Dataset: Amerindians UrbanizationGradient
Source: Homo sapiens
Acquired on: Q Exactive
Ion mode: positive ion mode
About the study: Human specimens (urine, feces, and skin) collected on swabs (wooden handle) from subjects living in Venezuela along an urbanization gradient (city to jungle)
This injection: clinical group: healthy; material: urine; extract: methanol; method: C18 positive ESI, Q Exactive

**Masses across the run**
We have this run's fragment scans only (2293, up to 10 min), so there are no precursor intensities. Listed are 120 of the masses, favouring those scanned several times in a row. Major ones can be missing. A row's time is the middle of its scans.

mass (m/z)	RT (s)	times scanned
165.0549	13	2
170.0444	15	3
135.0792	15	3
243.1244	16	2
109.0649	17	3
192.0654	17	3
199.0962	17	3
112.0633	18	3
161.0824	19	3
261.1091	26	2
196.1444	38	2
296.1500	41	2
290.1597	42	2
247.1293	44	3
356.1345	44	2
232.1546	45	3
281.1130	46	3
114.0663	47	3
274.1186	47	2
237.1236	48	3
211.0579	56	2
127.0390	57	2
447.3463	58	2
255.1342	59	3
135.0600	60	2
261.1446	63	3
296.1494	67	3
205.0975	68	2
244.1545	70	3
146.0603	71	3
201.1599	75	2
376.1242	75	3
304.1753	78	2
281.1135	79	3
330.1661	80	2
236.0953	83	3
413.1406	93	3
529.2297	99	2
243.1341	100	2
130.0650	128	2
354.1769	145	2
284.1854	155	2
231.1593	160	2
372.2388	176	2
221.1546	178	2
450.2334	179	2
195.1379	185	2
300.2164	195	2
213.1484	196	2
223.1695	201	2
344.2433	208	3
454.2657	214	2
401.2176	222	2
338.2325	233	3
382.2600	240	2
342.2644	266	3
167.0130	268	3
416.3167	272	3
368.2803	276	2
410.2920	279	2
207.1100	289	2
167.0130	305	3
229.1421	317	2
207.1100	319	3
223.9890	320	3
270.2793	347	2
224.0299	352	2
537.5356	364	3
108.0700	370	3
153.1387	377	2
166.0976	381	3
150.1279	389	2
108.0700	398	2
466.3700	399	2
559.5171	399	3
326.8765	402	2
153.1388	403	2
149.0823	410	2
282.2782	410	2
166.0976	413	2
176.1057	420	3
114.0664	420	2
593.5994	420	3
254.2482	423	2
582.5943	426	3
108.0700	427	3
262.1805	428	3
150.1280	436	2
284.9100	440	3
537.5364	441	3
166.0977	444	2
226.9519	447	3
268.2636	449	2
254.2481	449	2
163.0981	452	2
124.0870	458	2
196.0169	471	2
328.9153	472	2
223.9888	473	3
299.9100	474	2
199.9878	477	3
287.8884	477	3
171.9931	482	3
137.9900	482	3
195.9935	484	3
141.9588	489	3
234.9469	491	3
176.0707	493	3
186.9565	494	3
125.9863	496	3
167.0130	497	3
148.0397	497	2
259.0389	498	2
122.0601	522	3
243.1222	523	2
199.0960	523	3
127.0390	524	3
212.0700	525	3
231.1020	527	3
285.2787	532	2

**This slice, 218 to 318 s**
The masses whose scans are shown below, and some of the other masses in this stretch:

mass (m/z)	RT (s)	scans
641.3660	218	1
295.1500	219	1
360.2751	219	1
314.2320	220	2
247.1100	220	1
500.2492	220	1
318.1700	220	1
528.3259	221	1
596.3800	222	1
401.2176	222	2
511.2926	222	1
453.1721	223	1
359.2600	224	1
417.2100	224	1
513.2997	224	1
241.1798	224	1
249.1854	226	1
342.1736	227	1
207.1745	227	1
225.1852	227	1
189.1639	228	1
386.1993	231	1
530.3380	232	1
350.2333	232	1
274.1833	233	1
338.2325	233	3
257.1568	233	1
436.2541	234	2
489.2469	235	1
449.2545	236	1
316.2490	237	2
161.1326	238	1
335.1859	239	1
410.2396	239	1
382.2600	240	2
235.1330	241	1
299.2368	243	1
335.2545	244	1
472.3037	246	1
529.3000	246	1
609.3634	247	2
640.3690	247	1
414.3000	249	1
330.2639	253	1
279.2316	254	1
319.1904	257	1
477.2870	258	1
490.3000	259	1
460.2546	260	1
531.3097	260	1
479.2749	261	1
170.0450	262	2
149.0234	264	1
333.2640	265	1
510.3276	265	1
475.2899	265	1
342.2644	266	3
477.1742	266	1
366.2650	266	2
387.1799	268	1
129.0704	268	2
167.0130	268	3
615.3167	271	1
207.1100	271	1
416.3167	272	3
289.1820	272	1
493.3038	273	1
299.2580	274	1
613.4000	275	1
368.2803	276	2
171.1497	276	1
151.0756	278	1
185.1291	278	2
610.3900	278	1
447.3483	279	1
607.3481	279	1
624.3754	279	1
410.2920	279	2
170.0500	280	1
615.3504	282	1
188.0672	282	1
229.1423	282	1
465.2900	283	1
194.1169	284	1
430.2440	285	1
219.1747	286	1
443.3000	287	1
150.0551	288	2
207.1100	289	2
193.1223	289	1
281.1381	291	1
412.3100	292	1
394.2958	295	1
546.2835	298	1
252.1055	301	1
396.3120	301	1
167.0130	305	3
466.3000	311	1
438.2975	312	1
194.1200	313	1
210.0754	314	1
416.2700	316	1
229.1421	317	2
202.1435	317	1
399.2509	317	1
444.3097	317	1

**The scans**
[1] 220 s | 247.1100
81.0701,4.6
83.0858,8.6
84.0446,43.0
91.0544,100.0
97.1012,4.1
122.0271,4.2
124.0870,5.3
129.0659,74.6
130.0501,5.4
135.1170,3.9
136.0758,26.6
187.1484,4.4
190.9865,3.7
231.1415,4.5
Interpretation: Ion formula probably C10H19N2O3S+. This spectrum alone may not be enough to confirm it.
Assigned peaks: 81.0701 C6H9+ | 83.0858 C6H11+ | 84.0446 C4H6NO+ | 91.0544 C7H7+ | 97.1012 C7H13+ | 122.0271 C3H8NO2S+ | 129.0659 C5H9N2O2+ | 130.0501 C5H8NO3+ | 136.0758 C8H10NO+
Structure candidates for C10H18N2O3S [M+H]+, most likely first: 47% Methionylproline, CSCCC(N)C(=O)N1CCCC1C(=O)O | 53% something else

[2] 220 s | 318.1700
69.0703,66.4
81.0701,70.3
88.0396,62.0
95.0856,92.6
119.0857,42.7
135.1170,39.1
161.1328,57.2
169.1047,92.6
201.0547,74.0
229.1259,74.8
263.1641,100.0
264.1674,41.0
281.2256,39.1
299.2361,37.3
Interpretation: Small ions: 161.1328 C12H17+, 135.1170 C10H15+, 119.0857 C9H11+, 95.0856 C7H11+, 88.0396 C3H6NO2+, 81.0701 C6H9+, 69.0703 C5H9+. No confident formula. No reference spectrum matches.

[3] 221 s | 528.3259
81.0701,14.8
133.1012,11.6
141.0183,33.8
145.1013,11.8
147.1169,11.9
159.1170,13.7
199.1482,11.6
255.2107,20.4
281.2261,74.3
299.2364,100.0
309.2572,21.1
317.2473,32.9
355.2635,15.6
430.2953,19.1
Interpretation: Small ions: 159.1170 C12H15+, 147.1169 C11H15+, 145.1013 C11H13+, 133.1012 C10H13+, 81.0701 C6H9+. No confident formula. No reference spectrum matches.

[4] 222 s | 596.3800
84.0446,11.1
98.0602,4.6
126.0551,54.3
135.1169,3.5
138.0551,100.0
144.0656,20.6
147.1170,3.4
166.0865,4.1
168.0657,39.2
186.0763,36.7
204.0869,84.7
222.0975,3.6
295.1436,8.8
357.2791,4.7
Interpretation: [M+H]+ of C32H53NO9; a weak lead is CC(=O)NC1C(OC2CC3C4CCC(C(C)CCC(=O)O)C4(C)CCC3C3(C)CCC(O)CC23)OC(CO)C(O)C1O or something close to it.
Assigned peaks: 84.0446 C4H6NO+ | 98.0602 C5H8NO+ | 126.0551 C6H8NO2+ | 138.0551 C7H8NO2+ | 144.0656 C6H10NO3+ | 166.0865 C9H12NO2+ | 168.0657 C8H10NO3+ | 186.0763 C8H12NO4+ | 204.0869 C8H14NO5+ | 357.2791 C24H37O2+
Structure candidates for C32H53NO9 [M+H]+, most likely first: 11% CC(=O)NC1C(OC2CC3C4CCC(C(C)CCC(=O)O)C4(C)CCC3C3(C)CCC(O)CC23)OC(CO)C(O)C1O | 8% CC(=O)NC1C(OC2CCC3(C)C(C2)CC(O)C2C3CCC3(C)C(C(C)CCC(=O)O)CCC23)OC(CO)C(O)C1O | 5% CC(=O)NC1C(OC2CC3CC(O)CCC3(C)C3CCC4(C)C(C(C)CCC(=O)O)CCC4C23)OC(CO)C(O)C1O | 5% CC(=O)NC1C(OC2CCC3(C)C(CCC4C3CC(O)C3(C)C(C(C)CCC(=O)O)CCC43)C2)OC(CO)C(O)C1O | 4% CC(=O)NC1C(OC2CCC3(C)C(C2)C(O)CC2C4CCC(C(C)CCC(=O)O)C4(C)CCC23)OC(CO)C(O)C1O | 67% something else

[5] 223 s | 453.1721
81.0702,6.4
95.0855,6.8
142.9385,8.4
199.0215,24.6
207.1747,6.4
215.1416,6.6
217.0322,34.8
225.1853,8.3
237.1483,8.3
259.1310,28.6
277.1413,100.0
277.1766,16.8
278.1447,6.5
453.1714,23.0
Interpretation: C20H30NaO10+; most likely C20H30O10 as [M+Na]+. No structure assigned. A better scan would help confirm this.
Assigned peaks: 81.0702 C6H9+ | 95.0855 C7H11+ | 199.0215 C6H8NaO6+ | 207.1747 C14H23O+ | 215.1416 C13H20NaO+ | 217.0322 C6H10NaO7+ | 225.1853 C14H25O2+ | 237.1483 C14H21O3+ | 259.1310 C14H20NaO3+ | 277.1413 C14H22NaO4+ | 277.1766 C15H26NaO3+ | 453.1714 C20H30NaO10+ (precursor)

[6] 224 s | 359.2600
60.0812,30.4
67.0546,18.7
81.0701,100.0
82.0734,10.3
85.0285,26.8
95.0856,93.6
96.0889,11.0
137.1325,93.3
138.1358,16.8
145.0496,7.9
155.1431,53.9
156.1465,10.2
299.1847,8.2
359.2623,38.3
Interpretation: Ion formula probably C23H35O3+. This spectrum alone may not be enough to confirm it.
Assigned peaks: 67.0546 C5H7+ | 81.0701 C6H9+ | 85.0285 C4H5O2+ | 95.0856 C7H11+ | 137.1325 C10H17+ | 155.1431 C10H19O+ | 359.2623 C23H35O3+ (precursor)

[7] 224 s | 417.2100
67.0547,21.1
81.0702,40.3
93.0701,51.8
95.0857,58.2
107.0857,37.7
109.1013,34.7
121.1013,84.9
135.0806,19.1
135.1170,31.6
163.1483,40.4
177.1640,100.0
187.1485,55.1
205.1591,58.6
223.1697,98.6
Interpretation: Ion formula probably C20H33O9+.
Assigned peaks: 67.0547 C5H7+ | 81.0702 C6H9+ | 93.0701 C7H9+ | 95.0857 C7H11+ | 107.0857 C8H11+ | 109.1013 C8H13+ | 121.1013 C9H13+ | 135.0806 C9H11O+ | 135.1170 C10H15+ | 163.1483 C12H19+ | 177.1640 C13H21+ | 187.1485 C14H19+ | 205.1591 C14H21O+ | 223.1697 C14H23O2+

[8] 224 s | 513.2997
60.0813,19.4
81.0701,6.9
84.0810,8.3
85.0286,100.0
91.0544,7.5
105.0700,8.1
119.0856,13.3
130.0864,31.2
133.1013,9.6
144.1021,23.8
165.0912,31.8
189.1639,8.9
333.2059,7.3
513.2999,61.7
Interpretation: Small ions: 133.1013 C10H13+, 119.0856 C9H11+, 105.0700 C8H9+, 91.0544 C7H7+, 85.0286 C4H5O2+, 84.0810 C5H10N+, 81.0701 C6H9+, 60.0813 C3H10N+. Often a marker: 85.0286 (the acylcarnitine marker); isomers are possible. Tentative formulas, best first: C26H45N2O6S+, score 0.41. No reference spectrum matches.

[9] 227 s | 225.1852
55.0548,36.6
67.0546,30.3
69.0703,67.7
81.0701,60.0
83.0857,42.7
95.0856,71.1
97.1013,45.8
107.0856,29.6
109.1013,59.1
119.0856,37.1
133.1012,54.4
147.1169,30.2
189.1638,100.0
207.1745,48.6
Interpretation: Level 3: related to the [M+H-H2O]+ ion of 16-hydroxypalmitic acid, O=C(O)CCCCCCCCCCCCCCCO, with -C2H6 (-30.0470 Da). Ion formula C14H25O2+. The scaffold is a hypothesis.
Assigned peaks: 55.0548 C4H7+ | 67.0546 C5H7+ | 69.0703 C5H9+ | 81.0701 C6H9+ | 83.0857 C6H11+ | 95.0856 C7H11+ | 97.1013 C7H13+ | 107.0856 C8H11+ | 109.1013 C8H13+ | 119.0856 C9H11+ | 147.1169 C11H15+ | 189.1638 C14H21+ (2 H2O lost) | 207.1745 C14H23O+ (H2O lost)

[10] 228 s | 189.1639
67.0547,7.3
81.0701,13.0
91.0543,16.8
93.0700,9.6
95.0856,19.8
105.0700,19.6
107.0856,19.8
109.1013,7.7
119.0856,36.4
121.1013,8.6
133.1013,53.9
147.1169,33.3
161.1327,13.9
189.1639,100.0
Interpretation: Composition C14H21+; not identified further.
Assigned peaks: 67.0547 C5H7+ | 81.0701 C6H9+ | 91.0543 C7H7+ (C7H14 lost) | 93.0700 C7H9+ (C7H12 lost) | 95.0856 C7H11+ (C7H10 lost) | 105.0700 C8H9+ (C6H12 lost) | 107.0856 C8H11+ (C6H10 lost) | 109.1013 C8H13+ (C6H8 lost) | 119.0856 C9H11+ (C5H10 lost) | 121.1013 C9H13+ (C5H8 lost) | 133.1013 C10H13+ (C4H8 lost) | 147.1169 C11H15+ (C3H6 lost) | 161.1327 C12H17+ (C2H4 lost) | 189.1639 C14H21+ (precursor)

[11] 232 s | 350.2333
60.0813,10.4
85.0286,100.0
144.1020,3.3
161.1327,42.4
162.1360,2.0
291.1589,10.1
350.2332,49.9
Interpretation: Composition C20H32NO4+; not identified further.
Assigned peaks: 60.0813 C3H10N+ | 85.0286 C4H5O2+ | 161.1327 C12H17+ | 291.1589 C17H23O4+ (C3H9N lost) | 350.2332 C20H32NO4+ (precursor)

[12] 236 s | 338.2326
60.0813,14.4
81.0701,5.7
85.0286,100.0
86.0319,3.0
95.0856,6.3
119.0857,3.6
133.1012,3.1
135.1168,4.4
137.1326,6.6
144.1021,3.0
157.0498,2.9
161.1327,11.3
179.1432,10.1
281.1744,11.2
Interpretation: C19H32NO4+; most likely C19H31NO4 as [M+H]+. No structure assigned.
Assigned peaks: 60.0813 C3H10N+ | 81.0701 C6H9+ | 85.0286 C4H5O2+ | 95.0856 C7H11+ | 135.1168 C10H15+ | 137.1326 C10H17+ | 161.1327 C12H17+ | 179.1432 C12H19O+ | 281.1744 C16H25O4+ (C3H7N lost)

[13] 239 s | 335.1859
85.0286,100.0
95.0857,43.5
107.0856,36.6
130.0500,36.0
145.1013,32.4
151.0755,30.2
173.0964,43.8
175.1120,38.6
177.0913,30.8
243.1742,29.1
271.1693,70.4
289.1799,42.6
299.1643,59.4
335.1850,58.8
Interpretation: Ion formula probably C19H27O5+.
Assigned peaks: 85.0286 C4H5O2+ | 95.0857 C7H11+ | 107.0856 C8H11+ | 145.1013 C11H13+ | 151.0755 C9H11O2+ | 173.0964 C12H13O+ | 175.1120 C12H15O+ | 177.0913 C11H13O2+ | 243.1742 C17H23O+ (C2H4O4 lost) | 271.1693 C18H23O2+ (CH2O2 + H2O lost) | 289.1799 C18H25O3+ (CH2O2 lost) | 299.1643 C19H23O3+ (2 H2O lost) | 335.1850 C19H27O5+ (precursor)

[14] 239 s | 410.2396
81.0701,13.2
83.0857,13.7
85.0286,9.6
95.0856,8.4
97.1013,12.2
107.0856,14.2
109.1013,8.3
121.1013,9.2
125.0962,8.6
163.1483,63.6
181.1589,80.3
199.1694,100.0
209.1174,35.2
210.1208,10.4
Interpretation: C18H36NO9+; most likely C18H32O9 as [M+NH4]+. No structure assigned.
Assigned peaks: 81.0701 C6H9+ | 83.0857 C6H11+ | 85.0286 C4H5O2+ | 95.0856 C7H11+ | 97.1013 C7H13+ | 107.0856 C8H11+ | 109.1013 C8H13+ | 121.1013 C9H13+ | 125.0962 C8H13O+ | 163.1483 C12H19+ | 181.1589 C12H21O+ | 199.1694 C12H23O2+ | 209.1174 C12H17O3+

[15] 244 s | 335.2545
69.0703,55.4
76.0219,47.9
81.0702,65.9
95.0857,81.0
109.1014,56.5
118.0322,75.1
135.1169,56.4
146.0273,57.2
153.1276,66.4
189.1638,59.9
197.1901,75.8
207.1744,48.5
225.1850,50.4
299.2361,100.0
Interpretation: Small ions: 135.1169 C10H15+, 109.1014 C8H13+, 95.0857 C7H11+, 81.0702 C6H9+, 69.0703 C5H9+. No confident formula. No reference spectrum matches.

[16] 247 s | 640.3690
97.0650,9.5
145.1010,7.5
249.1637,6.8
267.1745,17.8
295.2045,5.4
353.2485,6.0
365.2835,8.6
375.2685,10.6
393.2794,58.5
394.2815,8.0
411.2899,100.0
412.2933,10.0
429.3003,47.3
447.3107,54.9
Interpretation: C33H54NO11+; most likely C33H50O11 as [M+NH4]+. No structure assigned.
Assigned peaks: 97.0650 C6H9O+ | 145.1010 C11H13+ | 249.1637 C19H21+ | 267.1745 C19H23O+ | 295.2045 C21H27O+ | 353.2485 C24H33O2+ | 365.2835 C26H37O+ | 411.2899 C27H39O3+ | 429.3003 C27H41O4+ | 447.3107 C27H43O5+

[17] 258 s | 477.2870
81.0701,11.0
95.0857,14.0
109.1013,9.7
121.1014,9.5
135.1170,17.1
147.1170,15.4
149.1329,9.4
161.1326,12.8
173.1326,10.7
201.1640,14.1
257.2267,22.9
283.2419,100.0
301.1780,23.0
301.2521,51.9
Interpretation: Ion formula probably C27H41O7+. Likely class: Steroids and steroid derivatives.
Assigned peaks: 81.0701 C6H9+ | 95.0857 C7H11+ | 109.1013 C8H13+ | 121.1014 C9H13+ | 135.1170 C10H15+ | 147.1170 C11H15+ | 149.1329 C11H17+ | 161.1326 C12H17+ | 173.1326 C13H17+ | 201.1640 C15H21+ | 257.2267 C19H29+ | 283.2419 C21H31+ | 301.2521 C21H33O+

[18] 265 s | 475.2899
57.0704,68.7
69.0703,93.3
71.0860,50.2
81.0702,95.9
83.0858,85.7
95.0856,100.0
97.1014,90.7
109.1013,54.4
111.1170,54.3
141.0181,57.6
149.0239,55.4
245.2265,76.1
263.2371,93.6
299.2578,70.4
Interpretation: Composition C24H43O9+; not identified further.
Assigned peaks: 57.0704 C4H9+ | 69.0703 C5H9+ | 71.0860 C5H11+ | 81.0702 C6H9+ | 83.0858 C6H11+ | 95.0856 C7H11+ | 97.1014 C7H13+ | 109.1013 C8H13+ | 111.1170 C8H15+ | 141.0181 C6H5O4+ | 149.0239 C8H5O3+ | 245.2265 C18H29+ | 263.2371 C18H31O+ | 299.2578 C18H35O3+

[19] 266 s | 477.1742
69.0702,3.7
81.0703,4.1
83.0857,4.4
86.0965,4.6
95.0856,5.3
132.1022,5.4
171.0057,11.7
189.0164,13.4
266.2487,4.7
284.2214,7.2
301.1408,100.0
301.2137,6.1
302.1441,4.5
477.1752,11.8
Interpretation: C22H30NaO10+; most likely C22H30O10 as [M+Na]+. No structure assigned.
Assigned peaks: 81.0703 C6H9+ | 83.0857 C6H11+ | 95.0856 C7H11+ | 189.0164 C8H6NaO4+ | 301.1408 C16H22NaO4+ | 477.1752 C22H30NaO10+ (precursor)
Structure candidates for C22H30O10 [M+Na]+, most likely first: 28% CCCCC(CC)COC(=O)c1ccccc1C(=O)OC1OC(C(=O)O)C(O)C(O)C1O | 72% something else

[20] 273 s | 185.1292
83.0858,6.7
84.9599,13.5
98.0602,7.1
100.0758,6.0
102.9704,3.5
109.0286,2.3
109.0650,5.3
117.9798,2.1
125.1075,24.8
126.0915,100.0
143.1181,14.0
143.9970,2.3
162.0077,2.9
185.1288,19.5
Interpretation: C9H17N2O2+; most likely C9H16N2O2 as [M+H]+. No structure assigned.
Assigned peaks: 83.0858 C6H11+ | 98.0602 C5H8NO+ (C4H9NO lost) | 100.0758 C5H10NO+ (C4H7NO lost) | 109.0650 C7H9O+ (C2H8N2O lost) | 125.1075 C7H13N2+ (C2H4O2 lost) | 126.0915 C7H12NO+ (C2H5NO lost) | 143.1181 C7H15N2O+ (C2H2O lost) | 185.1288 C9H17N2O2+ (precursor)
Structure candidates for C9H16N2O2 [M+H]+, most likely first: 35% N-[3-(2-oxopyrrolidin-1-yl)propyl]acetamide, CC(=O)NCCCN1CCCC1=O | 65% something else

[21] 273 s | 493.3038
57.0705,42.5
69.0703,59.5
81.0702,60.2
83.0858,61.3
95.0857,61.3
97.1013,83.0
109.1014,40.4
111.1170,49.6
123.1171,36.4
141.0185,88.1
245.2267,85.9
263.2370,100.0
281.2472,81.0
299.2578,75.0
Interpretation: C24H45O10+; most likely C24H44O10 as [M+H]+. No structure assigned.
Assigned peaks: 57.0705 C4H9+ | 69.0703 C5H9+ | 81.0702 C6H9+ | 83.0858 C6H11+ | 95.0857 C7H11+ | 97.1013 C7H13+ | 109.1014 C8H13+ | 111.1170 C8H15+ | 123.1171 C9H15+ | 141.0185 C6H5O4+ | 245.2267 C18H29+ | 263.2370 C18H31O+ | 281.2472 C18H33O2+ | 299.2578 C18H35O3+

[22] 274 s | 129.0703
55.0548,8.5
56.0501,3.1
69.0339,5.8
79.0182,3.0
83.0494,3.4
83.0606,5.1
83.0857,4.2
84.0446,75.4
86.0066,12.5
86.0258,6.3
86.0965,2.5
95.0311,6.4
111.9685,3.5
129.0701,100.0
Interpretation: Ion formula probably C10H9+.

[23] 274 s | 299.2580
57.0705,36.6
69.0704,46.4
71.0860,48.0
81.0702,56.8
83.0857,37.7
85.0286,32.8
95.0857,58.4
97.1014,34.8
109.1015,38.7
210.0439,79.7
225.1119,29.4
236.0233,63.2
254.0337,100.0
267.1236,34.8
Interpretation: C18H35O3+; most likely C18H34O3 as [M+H]+. No structure assigned.
Assigned peaks: 57.0705 C4H9+ | 69.0704 C5H9+ | 71.0860 C5H11+ | 81.0702 C6H9+ | 83.0857 C6H11+ | 85.0286 C4H5O2+ | 95.0857 C7H11+ | 97.1014 C7H13+ | 109.1015 C8H13+
Structure candidates for C18H34O3 [M+H]+, most likely first: 10% FA 18:1+1O, CCCCCCCCC1OC1CCCCCCCC(=O)O | 4% 10-Oxooctadecanoic acid, CCCCCCCCC(=O)CCCCCCCCC(=O)O | 86% something else

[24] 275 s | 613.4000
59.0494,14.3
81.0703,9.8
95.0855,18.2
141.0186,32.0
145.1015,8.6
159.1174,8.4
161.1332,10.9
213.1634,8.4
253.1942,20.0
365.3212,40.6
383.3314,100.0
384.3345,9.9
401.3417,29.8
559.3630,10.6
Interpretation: Small ions: 161.1332 C12H17+, 159.1174 C12H15+, 145.1015 C11H13+, 95.0855 C7H11+, 81.0703 C6H9+, 59.0494 C3H7O+. Tentative formulas, best first: C39H53N2O4+, score 0.12. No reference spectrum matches.

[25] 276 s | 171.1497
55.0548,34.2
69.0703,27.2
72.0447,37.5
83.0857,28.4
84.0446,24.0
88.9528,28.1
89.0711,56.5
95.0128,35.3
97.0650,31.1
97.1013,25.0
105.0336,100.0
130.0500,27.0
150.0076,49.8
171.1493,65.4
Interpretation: Ion formula probably C9H19N2O+. A better scan would help confirm this.

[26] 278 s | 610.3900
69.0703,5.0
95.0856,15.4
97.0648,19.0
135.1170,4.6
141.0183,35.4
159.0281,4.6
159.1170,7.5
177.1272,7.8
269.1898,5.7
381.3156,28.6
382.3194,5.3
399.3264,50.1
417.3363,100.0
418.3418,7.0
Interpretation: Small ions: 159.1170 C12H15+, 95.0856 C7H11+, 69.0703 C5H9+. No confident formula. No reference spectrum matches.

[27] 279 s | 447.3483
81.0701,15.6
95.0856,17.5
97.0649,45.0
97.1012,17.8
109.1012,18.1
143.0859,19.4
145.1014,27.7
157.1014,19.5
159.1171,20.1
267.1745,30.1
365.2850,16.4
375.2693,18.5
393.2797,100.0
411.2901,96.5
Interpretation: Ion formula probably C28H47O4+.
Assigned peaks: 81.0701 C6H9+ | 95.0856 C7H11+ | 97.0649 C6H9O+ | 97.1012 C7H13+ | 109.1012 C8H13+ | 143.0859 C11H11+ | 145.1014 C11H13+ | 157.1014 C12H13+ | 159.1171 C12H15+ | 365.2850 C26H37O+

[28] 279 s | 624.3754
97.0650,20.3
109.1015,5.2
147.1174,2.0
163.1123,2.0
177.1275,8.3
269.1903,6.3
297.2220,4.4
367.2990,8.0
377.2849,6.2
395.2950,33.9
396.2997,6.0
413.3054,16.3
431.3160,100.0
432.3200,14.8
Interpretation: C33H54NO10+; most likely C33H50O10 as [M+NH4]+. No structure assigned.
Assigned peaks: 97.0650 C6H9O+ | 109.1015 C8H13+ | 177.1275 C12H17O+ | 269.1903 C19H25O+ | 297.2220 C21H29O+ | 367.2990 C26H39O+ | 395.2950 C27H39O2+ | 413.3054 C27H41O3+ | 431.3160 C27H43O4+

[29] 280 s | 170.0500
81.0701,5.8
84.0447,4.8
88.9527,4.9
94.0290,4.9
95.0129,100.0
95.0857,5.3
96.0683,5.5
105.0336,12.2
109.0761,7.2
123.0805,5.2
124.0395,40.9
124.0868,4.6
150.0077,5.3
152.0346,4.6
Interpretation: Small ions: 109.0761 C6H9N2+, 95.0857 C7H11+, 81.0701 C6H9+. No confident formula. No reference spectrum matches.

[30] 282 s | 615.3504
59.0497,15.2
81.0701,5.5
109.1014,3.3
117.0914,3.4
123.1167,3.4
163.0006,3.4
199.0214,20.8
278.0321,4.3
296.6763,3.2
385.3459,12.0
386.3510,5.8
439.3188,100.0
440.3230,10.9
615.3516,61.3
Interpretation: [M+Na]+ of C33H52O9; a weak lead is C=C1CCC(O)CC1=CC=C1CCCC2(C)C1CCC2C(C)CCC(OC1OC(C(=O)O)C(O)C(O)C1O)C(C)(C)O or something close to it.
Assigned peaks: 59.0497 C3H7O+ | 81.0701 C6H9+ | 199.0214 C6H8NaO6+ | 439.3188 C27H44NaO3+ | 615.3516 C33H52NaO9+ (precursor)
Structure candidates for C33H52O9 [M+Na]+, most likely first: 34% C=C1CCC(O)CC1=CC=C1CCCC2(C)C1CCC2C(C)CCC(OC1OC(C(=O)O)C(O)C(O)C1O)C(C)(C)O | 66% something else

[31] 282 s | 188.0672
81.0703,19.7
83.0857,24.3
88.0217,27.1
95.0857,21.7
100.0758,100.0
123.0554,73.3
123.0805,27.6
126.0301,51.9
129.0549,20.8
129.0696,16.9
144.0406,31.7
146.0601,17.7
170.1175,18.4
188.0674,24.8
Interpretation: C6H10N3O4+; most likely C6H9N3O4 as [M+H]+. No structure assigned.

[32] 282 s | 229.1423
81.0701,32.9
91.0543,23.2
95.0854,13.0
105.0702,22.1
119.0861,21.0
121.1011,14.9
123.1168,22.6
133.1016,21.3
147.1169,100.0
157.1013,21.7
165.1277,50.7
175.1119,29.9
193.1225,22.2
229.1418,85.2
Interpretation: Small ions: 123.1168 C9H15+, 121.1011 C9H13+, 95.0854 C7H11+, 81.0701 C6H9+. No confident formula. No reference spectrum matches.

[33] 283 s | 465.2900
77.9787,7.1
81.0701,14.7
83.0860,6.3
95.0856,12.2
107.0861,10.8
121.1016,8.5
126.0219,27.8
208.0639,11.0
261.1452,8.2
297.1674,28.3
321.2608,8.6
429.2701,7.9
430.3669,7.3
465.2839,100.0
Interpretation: Precursor loses 2 H2O to 429.2701. Small ions: 121.1016 C9H13+, 107.0861 C8H11+, 95.0856 C7H11+, 83.0860 C6H11+, 81.0701 C6H9+. No confident formula. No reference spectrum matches.

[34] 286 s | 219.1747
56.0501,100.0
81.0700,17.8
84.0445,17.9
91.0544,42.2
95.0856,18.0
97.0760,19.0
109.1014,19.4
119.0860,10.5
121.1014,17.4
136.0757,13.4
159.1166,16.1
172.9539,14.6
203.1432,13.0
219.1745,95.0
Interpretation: Composition C15H23O+; not identified further.

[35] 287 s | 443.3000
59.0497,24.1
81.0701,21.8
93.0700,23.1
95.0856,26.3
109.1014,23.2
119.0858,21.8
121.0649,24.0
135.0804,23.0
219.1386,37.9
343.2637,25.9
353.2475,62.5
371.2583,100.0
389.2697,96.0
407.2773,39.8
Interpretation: Precursor loses 3 H2O to 389.2697. Tentative formulas, best first: C24H43O7+, score 0.69. Top candidate: [M+H]+ of C24H42O7. Under C24H43O7+: assigned ions: 389.2697 C24H37O4+, 371.2583 C24H35O3+, 353.2475 C24H33O2+, 343.2637 C23H35O2+, 219.1386 C14H19O2+, 135.0804 C9H11O+, 121.0649 C8H9O+, 119.0858 C9H11+, 109.1014 C8H13+, 95.0856 C7H11+, 93.0700 C7H9+, 81.0701 C6H9+, 59.0497 C3H7O+. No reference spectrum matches. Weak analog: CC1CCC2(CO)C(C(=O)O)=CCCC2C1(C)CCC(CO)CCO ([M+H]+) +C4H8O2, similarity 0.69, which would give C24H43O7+.

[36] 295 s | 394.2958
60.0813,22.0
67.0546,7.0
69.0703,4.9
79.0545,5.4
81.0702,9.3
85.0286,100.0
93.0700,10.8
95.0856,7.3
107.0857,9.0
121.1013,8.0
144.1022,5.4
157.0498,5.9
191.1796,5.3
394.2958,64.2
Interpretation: Composition C23H40NO4+; not identified further. Likely class: Fatty Acyls.
Assigned peaks: 60.0813 C3H10N+ | 67.0546 C5H7+ | 69.0703 C5H9+ | 79.0545 C6H7+ | 81.0702 C6H9+ | 85.0286 C4H5O2+ | 93.0700 C7H9+ | 95.0856 C7H11+ | 107.0857 C8H11+ | 121.1013 C9H13+ | 144.1022 C7H14NO2+ | 157.0498 C7H9O4+ | 191.1796 C14H23+ | 394.2958 C23H40NO4+ (precursor)

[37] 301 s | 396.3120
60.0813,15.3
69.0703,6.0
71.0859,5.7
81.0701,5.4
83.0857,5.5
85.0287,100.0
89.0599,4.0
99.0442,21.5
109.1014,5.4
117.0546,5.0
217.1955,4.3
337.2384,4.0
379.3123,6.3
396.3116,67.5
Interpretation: Fragments are those of a acylcarnitine. Mass fits CAR 16:2, C23H41NO4, as [M+H]+. The chain is known only by its carbons and double bonds.
Assigned peaks: 60.0813 C3H10N+ | 69.0703 C5H9+ | 71.0859 C5H11+ | 81.0701 C6H9+ | 83.0857 C6H11+ | 85.0287 C4H5O2+ | 99.0442 C5H7O2+ | 109.1014 C8H13+ | 117.0546 C5H9O3+ | 217.1955 C16H25+ | 337.2384 C20H33O4+ (C3H9N lost) | 396.3116 C23H42NO4+ (precursor)

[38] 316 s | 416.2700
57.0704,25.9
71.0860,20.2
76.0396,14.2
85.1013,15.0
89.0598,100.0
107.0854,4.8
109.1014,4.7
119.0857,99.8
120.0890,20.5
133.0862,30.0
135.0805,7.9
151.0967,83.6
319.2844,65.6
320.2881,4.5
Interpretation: [M+NH4]+ of C18H38O7S; a weak lead is 2-[2-(2-dodecoxyethoxy)ethoxy]ethyl hydrogen sulfate, CCCCCCCCCCCCOCCOCCOCCOS(=O)(=O)O or something close to it.
Assigned peaks: 57.0704 C4H9+ | 71.0860 C5H11+ | 85.1013 C6H13+ | 89.0598 C4H9O2+ | 107.0854 C8H11+ | 109.1014 C8H13+ | 119.0857 C9H11+ | 133.0862 C6H13O3+ | 135.0805 C9H11O+ | 151.0967 C6H15O4+ | 319.2844 C18H39O4+ (H3NO3S lost)

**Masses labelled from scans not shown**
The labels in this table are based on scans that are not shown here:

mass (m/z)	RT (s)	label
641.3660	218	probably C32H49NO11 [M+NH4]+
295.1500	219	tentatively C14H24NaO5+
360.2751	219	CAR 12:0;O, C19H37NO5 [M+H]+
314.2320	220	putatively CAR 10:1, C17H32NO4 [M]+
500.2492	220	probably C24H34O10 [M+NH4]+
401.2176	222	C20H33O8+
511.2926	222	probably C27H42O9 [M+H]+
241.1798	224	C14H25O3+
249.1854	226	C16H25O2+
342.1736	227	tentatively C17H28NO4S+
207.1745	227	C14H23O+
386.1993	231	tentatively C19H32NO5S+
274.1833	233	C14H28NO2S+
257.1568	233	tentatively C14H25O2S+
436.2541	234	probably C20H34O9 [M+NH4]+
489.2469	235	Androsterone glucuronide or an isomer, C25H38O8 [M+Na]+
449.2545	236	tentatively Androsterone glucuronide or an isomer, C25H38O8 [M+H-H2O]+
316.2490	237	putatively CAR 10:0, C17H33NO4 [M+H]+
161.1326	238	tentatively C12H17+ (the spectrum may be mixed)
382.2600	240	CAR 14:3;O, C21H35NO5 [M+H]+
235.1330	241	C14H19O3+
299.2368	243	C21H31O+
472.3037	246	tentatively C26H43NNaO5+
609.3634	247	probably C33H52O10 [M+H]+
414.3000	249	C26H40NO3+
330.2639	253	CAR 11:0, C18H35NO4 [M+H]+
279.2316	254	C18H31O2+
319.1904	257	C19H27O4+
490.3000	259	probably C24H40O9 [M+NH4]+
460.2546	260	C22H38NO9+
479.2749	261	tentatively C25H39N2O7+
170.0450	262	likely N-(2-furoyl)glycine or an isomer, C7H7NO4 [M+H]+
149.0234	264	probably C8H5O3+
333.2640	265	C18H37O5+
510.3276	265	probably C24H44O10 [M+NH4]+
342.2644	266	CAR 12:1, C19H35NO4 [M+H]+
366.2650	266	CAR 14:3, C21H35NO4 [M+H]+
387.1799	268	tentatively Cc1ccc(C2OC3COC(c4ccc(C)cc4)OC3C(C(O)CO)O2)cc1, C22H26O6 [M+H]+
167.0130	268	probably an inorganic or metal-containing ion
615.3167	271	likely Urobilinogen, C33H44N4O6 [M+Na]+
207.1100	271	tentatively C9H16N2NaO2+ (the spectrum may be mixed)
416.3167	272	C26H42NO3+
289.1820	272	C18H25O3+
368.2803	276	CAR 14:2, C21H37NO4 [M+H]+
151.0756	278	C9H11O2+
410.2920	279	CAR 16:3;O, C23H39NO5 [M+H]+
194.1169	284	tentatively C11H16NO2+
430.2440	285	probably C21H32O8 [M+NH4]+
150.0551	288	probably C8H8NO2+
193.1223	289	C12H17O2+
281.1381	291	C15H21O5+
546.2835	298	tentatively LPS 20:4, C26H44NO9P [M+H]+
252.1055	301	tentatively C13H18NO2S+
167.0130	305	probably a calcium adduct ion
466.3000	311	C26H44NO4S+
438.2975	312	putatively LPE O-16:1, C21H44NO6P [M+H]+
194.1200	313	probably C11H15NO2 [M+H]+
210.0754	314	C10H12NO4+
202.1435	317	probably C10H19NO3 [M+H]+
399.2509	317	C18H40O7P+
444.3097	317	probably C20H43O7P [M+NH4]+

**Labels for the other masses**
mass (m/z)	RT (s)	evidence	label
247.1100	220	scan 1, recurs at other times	tentatively C10H19N2O3S+ (perhaps background, or a peak's tail)
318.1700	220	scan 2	unknown
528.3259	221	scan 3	unknown
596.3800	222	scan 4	tentatively CC(=O)NC1C(OC2CC3C4CCC(C(C)CCC(=O)O)C4(C)CCC3C3(C)CCC(O)CC23)OC(CO)C(O)C1O or an isomer, C32H53NO9 [M+H]+
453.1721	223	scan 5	probably C20H30O10 [M+Na]+
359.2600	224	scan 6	tentatively C23H35O3+
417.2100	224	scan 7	tentatively C20H33O9+
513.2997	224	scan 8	unknown
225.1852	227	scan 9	C14H25O2+
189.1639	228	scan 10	C14H21+
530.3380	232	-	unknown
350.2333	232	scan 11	C20H32NO4+
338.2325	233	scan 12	probably C19H31NO4 [M+H]+
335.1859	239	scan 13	tentatively C19H27O5+
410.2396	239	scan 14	probably C18H32O9 [M+NH4]+
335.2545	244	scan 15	unknown
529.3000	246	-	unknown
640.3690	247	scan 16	probably C33H50O11 [M+NH4]+
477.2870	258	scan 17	tentatively C27H41O7+
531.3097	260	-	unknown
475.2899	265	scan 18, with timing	probably [M+H-H2O]+ of the molecule that gives 510.3276 (C24H44O10)
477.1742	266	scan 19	probably C22H30O10 [M+Na]+
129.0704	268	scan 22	tentatively C10H9+
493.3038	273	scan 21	probably C24H44O10 [M+H]+
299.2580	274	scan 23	probably C18H34O3 [M+H]+
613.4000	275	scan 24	unknown
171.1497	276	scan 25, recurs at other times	tentatively C9H19N2O+ (perhaps background, or a peak's tail)
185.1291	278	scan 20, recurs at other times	probably C9H16N2O2 [M+H]+ (perhaps background, or a peak's tail)
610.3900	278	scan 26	unknown
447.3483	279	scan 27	tentatively C28H47O4+
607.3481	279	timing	probably [M+H]+ of the molecule that gives 624.3754 (C33H50O10)
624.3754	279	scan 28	probably C33H50O10 [M+NH4]+
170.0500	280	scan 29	unknown
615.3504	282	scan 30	tentatively C=C1CCC(O)CC1=CC=C1CCCC2(C)C1CCC2C(C)CCC(OC1OC(C(=O)O)C(O)C(O)C1O)C(C)(C)O or an isomer, C33H52O9 [M+Na]+
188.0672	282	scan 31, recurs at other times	probably C6H9N3O4 [M+H]+ (perhaps background, or a peak's tail)
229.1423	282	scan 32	unknown
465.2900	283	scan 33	unknown
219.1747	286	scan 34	probably C15H23O+
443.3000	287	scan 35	unknown
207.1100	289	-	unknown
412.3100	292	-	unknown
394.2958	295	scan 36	C23H40NO4+
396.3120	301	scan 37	CAR 16:2, C23H41NO4 [M+H]+
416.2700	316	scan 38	tentatively 2-[2-(2-dodecoxyethoxy)ethoxy]ethyl hydrogen sulfate or an isomer, C18H38O7S [M+NH4]+, usually a lab contaminant
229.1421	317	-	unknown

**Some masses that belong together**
- At 265 s, 2 masses probably come from one molecule, C24H44O10: 510.3276 [M+NH4]+ and 475.2899 [M+H-H2O]+.
- At 279 s, 2 masses probably come from one molecule, C33H50O10: 624.3754 [M+NH4]+ and 607.3481 [M+H]+.